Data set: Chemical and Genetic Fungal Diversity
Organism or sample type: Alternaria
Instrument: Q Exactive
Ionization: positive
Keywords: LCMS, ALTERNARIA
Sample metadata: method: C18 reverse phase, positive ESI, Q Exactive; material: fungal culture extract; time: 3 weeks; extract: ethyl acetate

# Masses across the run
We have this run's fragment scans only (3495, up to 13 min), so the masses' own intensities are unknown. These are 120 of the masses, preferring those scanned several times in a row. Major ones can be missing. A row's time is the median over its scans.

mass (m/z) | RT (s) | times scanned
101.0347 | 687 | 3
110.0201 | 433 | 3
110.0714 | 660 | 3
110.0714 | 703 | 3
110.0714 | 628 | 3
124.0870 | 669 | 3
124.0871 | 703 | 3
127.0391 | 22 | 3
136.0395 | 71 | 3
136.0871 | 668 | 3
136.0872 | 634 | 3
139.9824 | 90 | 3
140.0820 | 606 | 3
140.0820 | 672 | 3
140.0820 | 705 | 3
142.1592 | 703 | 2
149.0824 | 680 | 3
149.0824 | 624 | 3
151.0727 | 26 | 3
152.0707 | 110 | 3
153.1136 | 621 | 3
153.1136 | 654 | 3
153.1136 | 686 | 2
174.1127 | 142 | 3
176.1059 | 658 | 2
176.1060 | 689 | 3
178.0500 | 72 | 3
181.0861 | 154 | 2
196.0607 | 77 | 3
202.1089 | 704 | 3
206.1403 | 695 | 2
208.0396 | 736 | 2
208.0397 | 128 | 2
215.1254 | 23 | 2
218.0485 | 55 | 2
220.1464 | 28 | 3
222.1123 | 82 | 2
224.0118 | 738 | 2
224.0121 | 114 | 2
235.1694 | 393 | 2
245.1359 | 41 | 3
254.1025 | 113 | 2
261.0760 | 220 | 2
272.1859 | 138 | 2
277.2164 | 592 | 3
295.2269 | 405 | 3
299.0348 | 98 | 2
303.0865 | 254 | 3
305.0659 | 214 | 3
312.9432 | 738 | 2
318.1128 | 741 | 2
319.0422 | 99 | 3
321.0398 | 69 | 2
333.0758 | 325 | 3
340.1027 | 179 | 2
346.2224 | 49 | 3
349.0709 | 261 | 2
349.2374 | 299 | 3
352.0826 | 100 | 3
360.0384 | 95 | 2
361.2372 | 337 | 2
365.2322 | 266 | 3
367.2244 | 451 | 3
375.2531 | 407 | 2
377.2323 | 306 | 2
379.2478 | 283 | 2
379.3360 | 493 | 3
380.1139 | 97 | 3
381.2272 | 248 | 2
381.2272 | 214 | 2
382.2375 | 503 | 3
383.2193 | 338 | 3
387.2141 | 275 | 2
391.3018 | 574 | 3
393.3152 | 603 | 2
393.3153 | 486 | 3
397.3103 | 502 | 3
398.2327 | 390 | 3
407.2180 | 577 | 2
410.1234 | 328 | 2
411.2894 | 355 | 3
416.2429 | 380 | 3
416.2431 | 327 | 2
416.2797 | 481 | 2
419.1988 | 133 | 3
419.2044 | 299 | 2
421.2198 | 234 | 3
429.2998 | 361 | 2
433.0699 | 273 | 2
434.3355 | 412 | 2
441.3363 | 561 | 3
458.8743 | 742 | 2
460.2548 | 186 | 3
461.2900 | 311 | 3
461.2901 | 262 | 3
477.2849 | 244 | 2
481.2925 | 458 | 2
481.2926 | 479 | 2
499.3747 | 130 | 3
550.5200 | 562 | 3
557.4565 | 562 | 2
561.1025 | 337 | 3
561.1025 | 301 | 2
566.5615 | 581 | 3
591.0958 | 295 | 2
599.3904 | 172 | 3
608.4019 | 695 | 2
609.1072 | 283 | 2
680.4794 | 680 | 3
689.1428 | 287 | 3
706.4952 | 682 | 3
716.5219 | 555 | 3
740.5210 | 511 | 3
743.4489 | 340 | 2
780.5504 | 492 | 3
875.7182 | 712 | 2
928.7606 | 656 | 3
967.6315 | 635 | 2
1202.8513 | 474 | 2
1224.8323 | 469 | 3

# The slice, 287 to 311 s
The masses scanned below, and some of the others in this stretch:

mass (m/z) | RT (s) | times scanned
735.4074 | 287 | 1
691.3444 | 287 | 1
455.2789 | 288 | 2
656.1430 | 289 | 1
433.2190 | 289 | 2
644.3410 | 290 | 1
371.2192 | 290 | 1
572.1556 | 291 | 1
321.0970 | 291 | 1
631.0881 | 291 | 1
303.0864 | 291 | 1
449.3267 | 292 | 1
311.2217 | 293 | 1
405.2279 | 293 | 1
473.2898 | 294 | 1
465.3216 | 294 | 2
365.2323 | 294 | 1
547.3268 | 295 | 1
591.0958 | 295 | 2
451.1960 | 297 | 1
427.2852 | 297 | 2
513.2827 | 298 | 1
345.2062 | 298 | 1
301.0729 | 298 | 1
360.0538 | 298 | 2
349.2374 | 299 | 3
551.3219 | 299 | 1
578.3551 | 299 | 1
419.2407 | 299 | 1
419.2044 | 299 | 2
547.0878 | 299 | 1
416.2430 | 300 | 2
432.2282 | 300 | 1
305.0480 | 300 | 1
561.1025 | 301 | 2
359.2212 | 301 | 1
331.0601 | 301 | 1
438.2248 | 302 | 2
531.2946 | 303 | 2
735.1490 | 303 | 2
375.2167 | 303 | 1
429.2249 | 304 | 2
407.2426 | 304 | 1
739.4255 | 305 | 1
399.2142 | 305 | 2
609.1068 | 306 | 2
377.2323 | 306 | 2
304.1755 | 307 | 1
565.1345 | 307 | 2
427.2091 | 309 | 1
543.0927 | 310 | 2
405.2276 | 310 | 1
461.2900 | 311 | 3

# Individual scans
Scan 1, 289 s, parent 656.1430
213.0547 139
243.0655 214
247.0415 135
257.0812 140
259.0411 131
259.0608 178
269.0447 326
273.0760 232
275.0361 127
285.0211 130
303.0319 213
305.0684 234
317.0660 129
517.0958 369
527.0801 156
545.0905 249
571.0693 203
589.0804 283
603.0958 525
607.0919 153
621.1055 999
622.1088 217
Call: Tentative composition C31H30NO13S+.
Fragment ions:
  621.1055: C31H25O12S+
  607.0919: C30H23O12S+
  603.0958: C31H23O11S+
  589.0804: C30H21O11S+
  571.0693: C30H19O10S+
  545.0905: C29H21O9S+
  527.0801: C29H19O8S+
  517.0958: C28H21O8S+
  317.0660: C16H13O7+
  303.0319: C15H11O5S+
  285.0211: C15H9O4S+
  273.0760: C15H13O5+
  269.0447: C15H9O5+
  259.0608: C14H11O5+
  257.0812: C15H13O4+
  243.0655: C14H11O4+
  213.0547: C13H9O3+

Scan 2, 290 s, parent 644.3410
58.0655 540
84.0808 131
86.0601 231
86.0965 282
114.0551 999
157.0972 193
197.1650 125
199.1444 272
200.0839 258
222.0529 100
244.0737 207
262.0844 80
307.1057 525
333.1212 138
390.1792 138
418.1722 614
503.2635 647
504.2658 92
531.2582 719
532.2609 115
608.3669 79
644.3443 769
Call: [M+H]+ of C30H50ClN5O8; a weak lead is [b-MePro] destruxin E chlorohydrin, CCC(C)C1NC(=O)C2C(C)CCN2C(=O)C(CC(O)CCl)OC(=O)CCNC(=O)C(C)N(C)C(=O)C(C(C)C)N(C)C1=O or something close to it. Likely class: Peptidomimetics.
Chance of each structure for C30H50ClN5O8 [M+H]+:
  [b-MePro] destruxin E chlorohydrin, CCC(C)C1NC(=O)C2C(C)CCN2C(=O)C(CC(O)CCl)OC(=O)CCNC(=O)C(C)N(C)C(=O)C(C(C)C)N(C)C1=O: 0.35
  none of these: 0.65
Fragment ions:
  644.3443: precursor
  608.3669: C30H50N5O8+
  531.2582: C24H40ClN4O7+
  503.2635: C23H40ClN4O6+
  390.1792: C17H29ClN3O5+
  333.1212: C14H22ClN2O5+
  307.1057: C12H20ClN2O5+
  262.0844: C11H17ClNO4+
  244.0737: C11H15ClNO3+
  222.0529: C8H13ClNO4+
  200.0839: C10H15ClNO+
  199.1444: C10H19N2O2+
  197.1650: C11H21N2O+
  157.0972: C7H13N2O2+
  114.0551: C5H8NO2+
  86.0965: C5H12N+
  86.0601: C4H8NO+
  84.0808: C5H10N+
  58.0655: C3H8N+

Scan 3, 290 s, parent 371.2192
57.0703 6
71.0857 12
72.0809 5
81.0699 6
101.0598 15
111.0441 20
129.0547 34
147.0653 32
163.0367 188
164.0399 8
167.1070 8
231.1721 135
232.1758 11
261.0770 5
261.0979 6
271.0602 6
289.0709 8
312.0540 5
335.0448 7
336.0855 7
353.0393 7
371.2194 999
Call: Likely formula C21H32O4 ([M+Na]+, ion C21H32NaO4+).
Chance of each structure for C21H32O4 [M+Na]+:
  ACTG toxin B, CC(C)=CCC=C(C)C1CCC(C)(O)C1CC1=C(O)CCC(O)C1=O: 0.04
  CC(C)=CCCC(C)C1(O)CCC2(C)OC3=C(CC21)C(=O)C(O)CC3: 0.04
  Tricycloalternarene I, CC(C)=CCCC(C)(O)C1CCC2(C)OC3=C(CC12)C(=O)C(O)CC3: 0.04
  none of these: 0.88
Fragment ions:
  371.2194: precursor
  231.1721: C14H24NaO+
  167.1070: C10H15O2+
  163.0367: C7H8NaO3+
  147.0653: C6H11O4+
  129.0547: C6H9O3+
  111.0441: C6H7O2+
  101.0598: C5H9O2+
  71.0857: C5H11+

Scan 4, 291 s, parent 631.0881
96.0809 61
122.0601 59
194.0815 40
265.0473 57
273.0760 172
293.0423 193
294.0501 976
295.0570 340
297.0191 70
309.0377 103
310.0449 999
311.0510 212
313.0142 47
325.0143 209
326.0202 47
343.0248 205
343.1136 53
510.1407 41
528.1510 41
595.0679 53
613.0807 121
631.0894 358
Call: Likely formula C30H24O12S ([M+Na]+, ion C30H24NaO12S+).
Fragment ions:
  631.0894: precursor
  265.0473: C14H10NaO4+

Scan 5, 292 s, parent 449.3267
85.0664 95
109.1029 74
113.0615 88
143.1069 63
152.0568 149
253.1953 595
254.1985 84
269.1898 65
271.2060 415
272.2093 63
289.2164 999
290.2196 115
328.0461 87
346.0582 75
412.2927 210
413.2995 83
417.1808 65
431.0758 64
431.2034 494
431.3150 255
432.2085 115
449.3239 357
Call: Tentative composition C27H45O5+. A better scan would help confirm this.

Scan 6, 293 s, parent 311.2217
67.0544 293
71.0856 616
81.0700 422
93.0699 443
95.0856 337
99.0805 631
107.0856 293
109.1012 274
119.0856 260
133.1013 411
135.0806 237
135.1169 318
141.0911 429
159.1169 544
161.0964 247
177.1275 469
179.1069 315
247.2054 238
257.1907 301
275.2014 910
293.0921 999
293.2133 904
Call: Ion formula C18H31O4+; adduct and structure open.
Fragment ions:
  275.2014: C18H27O2+
  257.1907: C18H25O+
  247.2054: C17H27O+
  179.1069: C11H15O2+
  177.1275: C12H17O+
  161.0964: C11H13O+
  159.1169: C12H15+
  141.0911: C8H13O2+
  135.1169: C10H15+
  135.0806: C9H11O+
  133.1013: C10H13+
  119.0856: C9H11+
  109.1012: C8H13+
  107.0856: C8H11+
  99.0805: C6H11O+
  95.0856: C7H11+
  93.0699: C7H9+
  81.0700: C6H9+
  71.0856: C5H11+
  67.0544: C5H7+

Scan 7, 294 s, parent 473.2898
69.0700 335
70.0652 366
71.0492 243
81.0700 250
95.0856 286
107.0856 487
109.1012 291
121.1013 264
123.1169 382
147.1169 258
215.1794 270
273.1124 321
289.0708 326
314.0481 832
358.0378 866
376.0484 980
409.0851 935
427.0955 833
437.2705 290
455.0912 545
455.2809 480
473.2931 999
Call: Low-mass fragments fit 147.1169 C11H15+, 123.1169 C9H15+, 109.1012 C8H13+, 107.0856 C8H11+, 95.0856 C7H11+, 81.0700 C6H9+, 71.0492 C4H7O+, 70.0652 C4H8N+, 69.0700 C5H9+. Commonly read as 70.0652 (proline immonium), though other structures fit. No formula scored well. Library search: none.

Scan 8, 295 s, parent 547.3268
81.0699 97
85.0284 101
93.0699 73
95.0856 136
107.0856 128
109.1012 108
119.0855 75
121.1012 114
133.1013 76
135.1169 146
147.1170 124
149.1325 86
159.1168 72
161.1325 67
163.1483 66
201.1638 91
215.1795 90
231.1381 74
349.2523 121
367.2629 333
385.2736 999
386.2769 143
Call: Likely formula C31H46O8 ([M+H]+, ion C31H47O8+).
Fragment ions:
  385.2736: C25H37O3+
  367.2629: C25H35O2+
  349.2523: C25H33O+
  231.1381: C15H19O2+
  215.1795: C16H23+
  201.1638: C15H21+
  163.1483: C12H19+
  161.1325: C12H17+
  159.1168: C12H15+
  149.1325: C11H17+
  147.1170: C11H15+
  135.1169: C10H15+
  133.1013: C10H13+
  119.0855: C9H11+
  109.1012: C8H13+
  107.0856: C8H11+
  95.0856: C7H11+
  93.0699: C7H9+
  85.0284: C4H5O2+
  81.0699: C6H9+

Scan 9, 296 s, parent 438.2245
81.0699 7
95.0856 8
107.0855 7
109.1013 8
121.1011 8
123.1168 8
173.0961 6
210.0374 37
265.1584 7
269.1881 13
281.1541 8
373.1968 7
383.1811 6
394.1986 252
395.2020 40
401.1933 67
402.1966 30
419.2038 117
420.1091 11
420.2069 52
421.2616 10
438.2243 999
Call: Likely formula C24H33NO5 ([M+Na]+, ion C24H33NNaO5+).

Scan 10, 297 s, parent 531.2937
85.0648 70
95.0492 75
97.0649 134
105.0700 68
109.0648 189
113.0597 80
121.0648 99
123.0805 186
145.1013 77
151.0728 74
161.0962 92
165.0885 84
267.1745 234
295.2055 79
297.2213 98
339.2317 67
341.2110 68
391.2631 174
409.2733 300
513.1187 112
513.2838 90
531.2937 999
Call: Tentative composition C30H43O8+.
Fragment ions:
  531.2937: precursor
  513.2838: C30H41O7+
  409.2733: C27H37O3+
  391.2631: C27H35O2+
  341.2110: C22H29O3+
  339.2317: C23H31O2+
  297.2213: C21H29O+
  295.2055: C21H27O+
  267.1745: C19H23O+
  161.0962: C11H13O+
  145.1013: C11H13+
  123.0805: C8H11O+
  121.0648: C8H9O+
  113.0597: C6H9O2+
  109.0648: C7H9O+
  105.0700: C8H9+
  97.0649: C6H9O+
  95.0492: C6H7O+
  85.0648: C5H9O+

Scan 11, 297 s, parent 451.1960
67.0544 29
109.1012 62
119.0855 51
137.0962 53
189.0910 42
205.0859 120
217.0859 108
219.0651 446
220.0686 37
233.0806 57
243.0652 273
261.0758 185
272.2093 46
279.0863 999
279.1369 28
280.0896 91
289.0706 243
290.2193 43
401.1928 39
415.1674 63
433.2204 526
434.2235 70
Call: Tentative composition C23H31O9+. Another ion of the same compound would help confirm this.
Fragment ions:
  289.0706: C15H13O6+
  279.0863: C14H15O6+
  261.0758: C14H13O5+
  243.0652: C14H11O4+
  233.0806: C13H13O4+
  219.0651: C12H11O4+
  217.0859: C13H13O3+
  205.0859: C12H13O3+
  189.0910: C12H13O2+
  137.0962: C9H13O+
  119.0855: C9H11+
  109.1012: C8H13+

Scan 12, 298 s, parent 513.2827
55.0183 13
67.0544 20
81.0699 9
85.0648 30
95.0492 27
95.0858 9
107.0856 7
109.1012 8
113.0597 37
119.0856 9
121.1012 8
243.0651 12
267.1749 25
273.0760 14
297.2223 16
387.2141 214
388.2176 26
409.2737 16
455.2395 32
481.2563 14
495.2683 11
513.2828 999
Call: Tentative composition C28H42NaO7+.
Fragment ions:
  513.2828: precursor
  481.2563: C27H38NaO6+
  455.2395: C25H36NaO6+
  409.2737: C27H37O3+
  387.2141: C21H32NaO5+
  297.2223: C21H29O+
  273.0760: C15H13O5+
  267.1749: C19H23O+
  243.0651: C14H11O4+
  119.0856: C9H11+
  113.0597: C6H9O2+
  95.0858: C7H11+
  95.0492: C6H7O+
  85.0648: C5H9O+
  81.0699: C6H9+
  67.0544: C5H7+
  55.0183: C3H3O+

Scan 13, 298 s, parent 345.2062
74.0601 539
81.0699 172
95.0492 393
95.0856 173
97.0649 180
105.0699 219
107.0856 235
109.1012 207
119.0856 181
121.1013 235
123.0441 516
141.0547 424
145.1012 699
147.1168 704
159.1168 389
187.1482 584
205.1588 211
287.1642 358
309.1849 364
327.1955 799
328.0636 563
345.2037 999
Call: Mass differences fit H2O to 327.1955, 2 H2O to 309.1849. Low-mass fragments fit 159.1168 C12H15+, 147.1168 C11H15+, 145.1012 C11H13+, 141.0547 C7H9O3+, 123.0441 C7H7O2+, 119.0856 C9H11+, 109.1012 C8H13+, 107.0856 C8H11+, 105.0699 C8H9+, 97.0649 C6H9O+, 95.0856 C7H11+, 95.0492 C6H7O+, 81.0699 C6H9+, 74.0601 C3H8NO+. No formula scored well. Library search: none.

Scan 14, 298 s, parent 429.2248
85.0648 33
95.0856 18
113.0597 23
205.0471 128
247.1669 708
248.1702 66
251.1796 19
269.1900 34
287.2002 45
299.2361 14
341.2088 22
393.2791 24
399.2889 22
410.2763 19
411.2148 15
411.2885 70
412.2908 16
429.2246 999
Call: Tentative composition C23H34NaO6+.
Fragment ions:
  429.2246: precursor
  287.2002: C19H27O2+
  269.1900: C19H25O+
  247.1669: C14H24NaO2+
  205.0471: C9H10NaO4+
  85.0648: C5H9O+

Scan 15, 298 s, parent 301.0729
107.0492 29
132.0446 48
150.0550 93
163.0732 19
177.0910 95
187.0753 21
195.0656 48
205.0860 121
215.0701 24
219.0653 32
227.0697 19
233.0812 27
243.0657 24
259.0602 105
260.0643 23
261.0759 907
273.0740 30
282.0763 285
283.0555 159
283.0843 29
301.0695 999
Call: Reads as metal adduct ion.

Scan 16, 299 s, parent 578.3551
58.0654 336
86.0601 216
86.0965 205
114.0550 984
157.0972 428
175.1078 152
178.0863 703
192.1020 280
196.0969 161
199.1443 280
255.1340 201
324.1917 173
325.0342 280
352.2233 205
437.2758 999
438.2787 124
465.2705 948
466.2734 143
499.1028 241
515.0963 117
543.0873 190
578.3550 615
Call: [M+H]+ of C29H47N5O7. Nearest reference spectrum destruxin A, C=CCC1OC(=O)CCNC(=O)C(C)N(C)C(=O)C(C(C)C)N(C)C(=O)C(C(C)CC)NC(=O)C2CCCN2C1=O; the fit is partial, so an isomer is as likely. Class: Organic acids and derivatives / Peptidomimetics.
Fragment ions:
  578.3550: precursor
  465.2705: C23H37N4O6+
  437.2758: C22H37N4O5+
  352.2233: C18H30N3O4+
  324.1917: C16H26N3O4+
  255.1340: C12H19N2O4+
  199.1443: C10H19N2O2+
  196.0969: C10H14NO3+
  178.0863: C10H12NO2+
  175.1078: C7H15N2O3+
  157.0972: C7H13N2O2+
  114.0550: C5H8NO2+
  86.0965: C5H12N+
  86.0601: C4H8NO+
  58.0654: C3H8N+

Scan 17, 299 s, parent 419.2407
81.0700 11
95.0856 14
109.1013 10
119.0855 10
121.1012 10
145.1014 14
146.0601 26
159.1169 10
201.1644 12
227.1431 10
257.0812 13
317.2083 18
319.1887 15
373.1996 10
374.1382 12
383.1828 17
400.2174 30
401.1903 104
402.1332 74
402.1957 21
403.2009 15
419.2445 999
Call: Low-mass fragments fit 159.1169 C12H15+, 145.1014 C11H13+, 119.0855 C9H11+, 109.1013 C8H13+, 95.0856 C7H11+, 81.0700 C6H9+. No formula scored well. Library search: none.

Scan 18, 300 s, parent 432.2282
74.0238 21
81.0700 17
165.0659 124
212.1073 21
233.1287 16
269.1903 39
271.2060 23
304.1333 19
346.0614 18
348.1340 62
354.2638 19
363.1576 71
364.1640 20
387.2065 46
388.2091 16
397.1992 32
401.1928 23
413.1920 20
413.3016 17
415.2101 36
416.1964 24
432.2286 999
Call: Likely 6-epi-stephacidin A, CC1(C)C=Cc2c(ccc3c4c([nH]c23)C(C)(C)C2CC35CCCN3C(=O)C2(C4)NC5=O)O1 or a close isomer (C26H29N3O3, [M+H]+).
Chance of each structure for C26H29N3O3 [M+H]+:
  6-epi-stephacidin A, CC1(C)C=Cc2c(ccc3c4c([nH]c23)C(C)(C)C2CC35CCCN3C(=O)C2(C4)NC5=O)O1: 0.20
  none of these: 0.80
Fragment ions:
  432.2286: precursor
  416.1964: C25H26N3O3+
  387.2065: C25H27N2O2+
  363.1576: C21H21N3O3+•
  348.1340: C20H18N3O3+
  304.1333: C20H18NO2+
  269.1903: C19H25O+
  233.1287: C13H17N2O2+
  212.1073: C14H14NO+
  165.0659: C8H9N2O2+
  81.0700: C6H9+
  74.0238: C2H4NO2+

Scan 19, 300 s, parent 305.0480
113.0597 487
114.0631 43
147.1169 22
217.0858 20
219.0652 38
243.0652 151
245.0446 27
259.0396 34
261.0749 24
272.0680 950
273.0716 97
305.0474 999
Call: The ion is best explained as C15H13O5S+.
Fragment ions:
  305.0474: precursor
  272.0680: C15H12O5+•
  243.0652: C14H11O4+

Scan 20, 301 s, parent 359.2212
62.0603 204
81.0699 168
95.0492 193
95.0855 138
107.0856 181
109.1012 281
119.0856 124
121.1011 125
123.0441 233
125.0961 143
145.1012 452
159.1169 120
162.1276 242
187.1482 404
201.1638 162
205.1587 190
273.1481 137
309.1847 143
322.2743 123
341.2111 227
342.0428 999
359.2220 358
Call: Ion formula C22H31O4+; adduct and structure open. Likely class: Prenol lipids.
Fragment ions:
  359.2220: precursor
  341.2111: C22H29O3+
  309.1847: C21H25O2+
  273.1481: C17H21O3+
  205.1587: C14H21O+
  201.1638: C15H21+
  187.1482: C14H19+
  159.1169: C12H15+
  145.1012: C11H13+
  125.0961: C8H13O+
  123.0441: C7H7O2+
  119.0856: C9H11+
  109.1012: C8H13+
  107.0856: C8H11+
  95.0855: C7H11+
  95.0492: C6H7O+
  81.0699: C6H9+

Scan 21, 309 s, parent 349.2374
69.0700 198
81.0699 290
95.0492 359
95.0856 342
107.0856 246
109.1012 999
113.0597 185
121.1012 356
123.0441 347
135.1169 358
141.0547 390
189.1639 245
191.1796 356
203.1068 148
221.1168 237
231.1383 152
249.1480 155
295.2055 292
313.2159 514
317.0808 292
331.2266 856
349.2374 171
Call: Ion formula C21H33O4+; adduct and structure open. Likely class: Prenol lipids.
Fragment ions:
  349.2374: precursor
  331.2266: C21H31O3+
  313.2159: C21H29O2+
  295.2055: C21H27O+
  249.1480: C15H21O3+
  231.1383: C15H19O2+
  221.1168: C13H17O3+
  203.1068: C13H15O2+
  191.1796: C14H23+
  189.1639: C14H21+
  141.0547: C7H9O3+
  135.1169: C10H15+
  123.0441: C7H7O2+
  113.0597: C6H9O2+
  109.1012: C8H13+
  107.0856: C8H11+
  95.0856: C7H11+
  95.0492: C6H7O+
  81.0699: C6H9+
  69.0700: C5H9+

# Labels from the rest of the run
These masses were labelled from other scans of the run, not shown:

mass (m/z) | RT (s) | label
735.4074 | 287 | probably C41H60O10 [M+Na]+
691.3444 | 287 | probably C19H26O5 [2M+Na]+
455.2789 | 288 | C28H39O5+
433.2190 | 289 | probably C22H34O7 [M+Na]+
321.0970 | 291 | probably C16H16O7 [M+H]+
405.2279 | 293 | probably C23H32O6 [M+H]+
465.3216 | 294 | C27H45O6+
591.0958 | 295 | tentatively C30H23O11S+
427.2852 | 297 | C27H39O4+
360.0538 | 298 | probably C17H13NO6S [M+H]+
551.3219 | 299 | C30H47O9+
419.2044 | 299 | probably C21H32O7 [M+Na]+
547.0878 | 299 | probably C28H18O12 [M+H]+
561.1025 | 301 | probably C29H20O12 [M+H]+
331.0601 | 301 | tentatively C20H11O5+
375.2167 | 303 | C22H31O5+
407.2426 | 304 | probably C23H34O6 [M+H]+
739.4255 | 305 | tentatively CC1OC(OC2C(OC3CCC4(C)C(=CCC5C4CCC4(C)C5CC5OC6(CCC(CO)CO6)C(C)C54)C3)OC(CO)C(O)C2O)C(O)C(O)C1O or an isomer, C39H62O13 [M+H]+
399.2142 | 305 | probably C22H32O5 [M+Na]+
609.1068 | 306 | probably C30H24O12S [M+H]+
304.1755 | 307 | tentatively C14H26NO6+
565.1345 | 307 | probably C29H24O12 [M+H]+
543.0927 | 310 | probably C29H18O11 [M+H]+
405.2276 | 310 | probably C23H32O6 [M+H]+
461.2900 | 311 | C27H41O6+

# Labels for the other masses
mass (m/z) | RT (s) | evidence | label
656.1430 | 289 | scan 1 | tentatively C31H30NO13S+
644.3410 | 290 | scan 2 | tentatively [b-MePro] destruxin E chlorohydrin or an isomer, C30H50ClN5O8 [M+H]+
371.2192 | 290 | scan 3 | probably C21H32O4 [M+Na]+
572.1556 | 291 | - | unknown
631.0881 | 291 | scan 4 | probably C30H24O12S [M+Na]+
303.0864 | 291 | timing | probably [M+H-H2O]+ of the molecule that gives 321.0970 (C16H16O7)
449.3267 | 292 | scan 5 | tentatively C27H45O5+
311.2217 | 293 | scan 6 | C18H31O4+
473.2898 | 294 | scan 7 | unknown
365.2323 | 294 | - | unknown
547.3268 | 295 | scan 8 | probably C31H46O8 [M+H]+
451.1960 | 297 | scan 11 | tentatively C23H31O9+
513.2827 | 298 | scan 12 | tentatively C28H42NaO7+
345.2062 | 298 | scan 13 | unknown
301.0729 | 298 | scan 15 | probably a metal adduct ion
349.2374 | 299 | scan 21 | C21H33O4+
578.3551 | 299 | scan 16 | tentatively destruxin A or an isomer, C29H47N5O7 [M+H]+
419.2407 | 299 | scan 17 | unknown
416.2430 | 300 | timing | probably [M+H]+ of the molecule that gives 438.2248 (C24H33NO5)
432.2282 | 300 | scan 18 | likely 6-epi-stephacidin A or an isomer, C26H29N3O3 [M+H]+
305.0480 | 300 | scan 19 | C15H13O5S+
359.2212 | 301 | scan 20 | C22H31O4+
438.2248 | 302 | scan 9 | probably C24H33NO5 [M+Na]+
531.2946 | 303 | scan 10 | tentatively C30H43O8+
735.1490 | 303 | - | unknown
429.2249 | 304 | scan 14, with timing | probably [M+Na]+ of the molecule that gives 407.2426 (C23H34O6)
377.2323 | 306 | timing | probably [M+H]+ of the molecule that gives 399.2142 (C22H32O5)
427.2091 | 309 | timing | probably [M+Na]+ of the molecule that gives 405.2276 (C23H32O6)

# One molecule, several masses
- At 291 s, 2 masses probably come from one molecule, C16H16O7: 321.0970 [M+H]+ and 303.0864 [M+H-H2O]+.
- At 302 s, 2 masses probably come from one molecule, C24H33NO5: 438.2248 [M+Na]+ and 416.2430 [M+H]+.
- At 304 s, 2 masses probably come from one molecule, C23H34O6: 407.2426 [M+H]+ and 429.2249 [M+Na]+.
- At 305 s, 2 masses probably come from one molecule, C22H32O5: 399.2142 [M+Na]+ and 377.2323 [M+H]+.
- At 310 s, 2 masses probably come from one molecule, C23H32O6: 405.2276 [M+H]+ and 427.2091 [M+Na]+.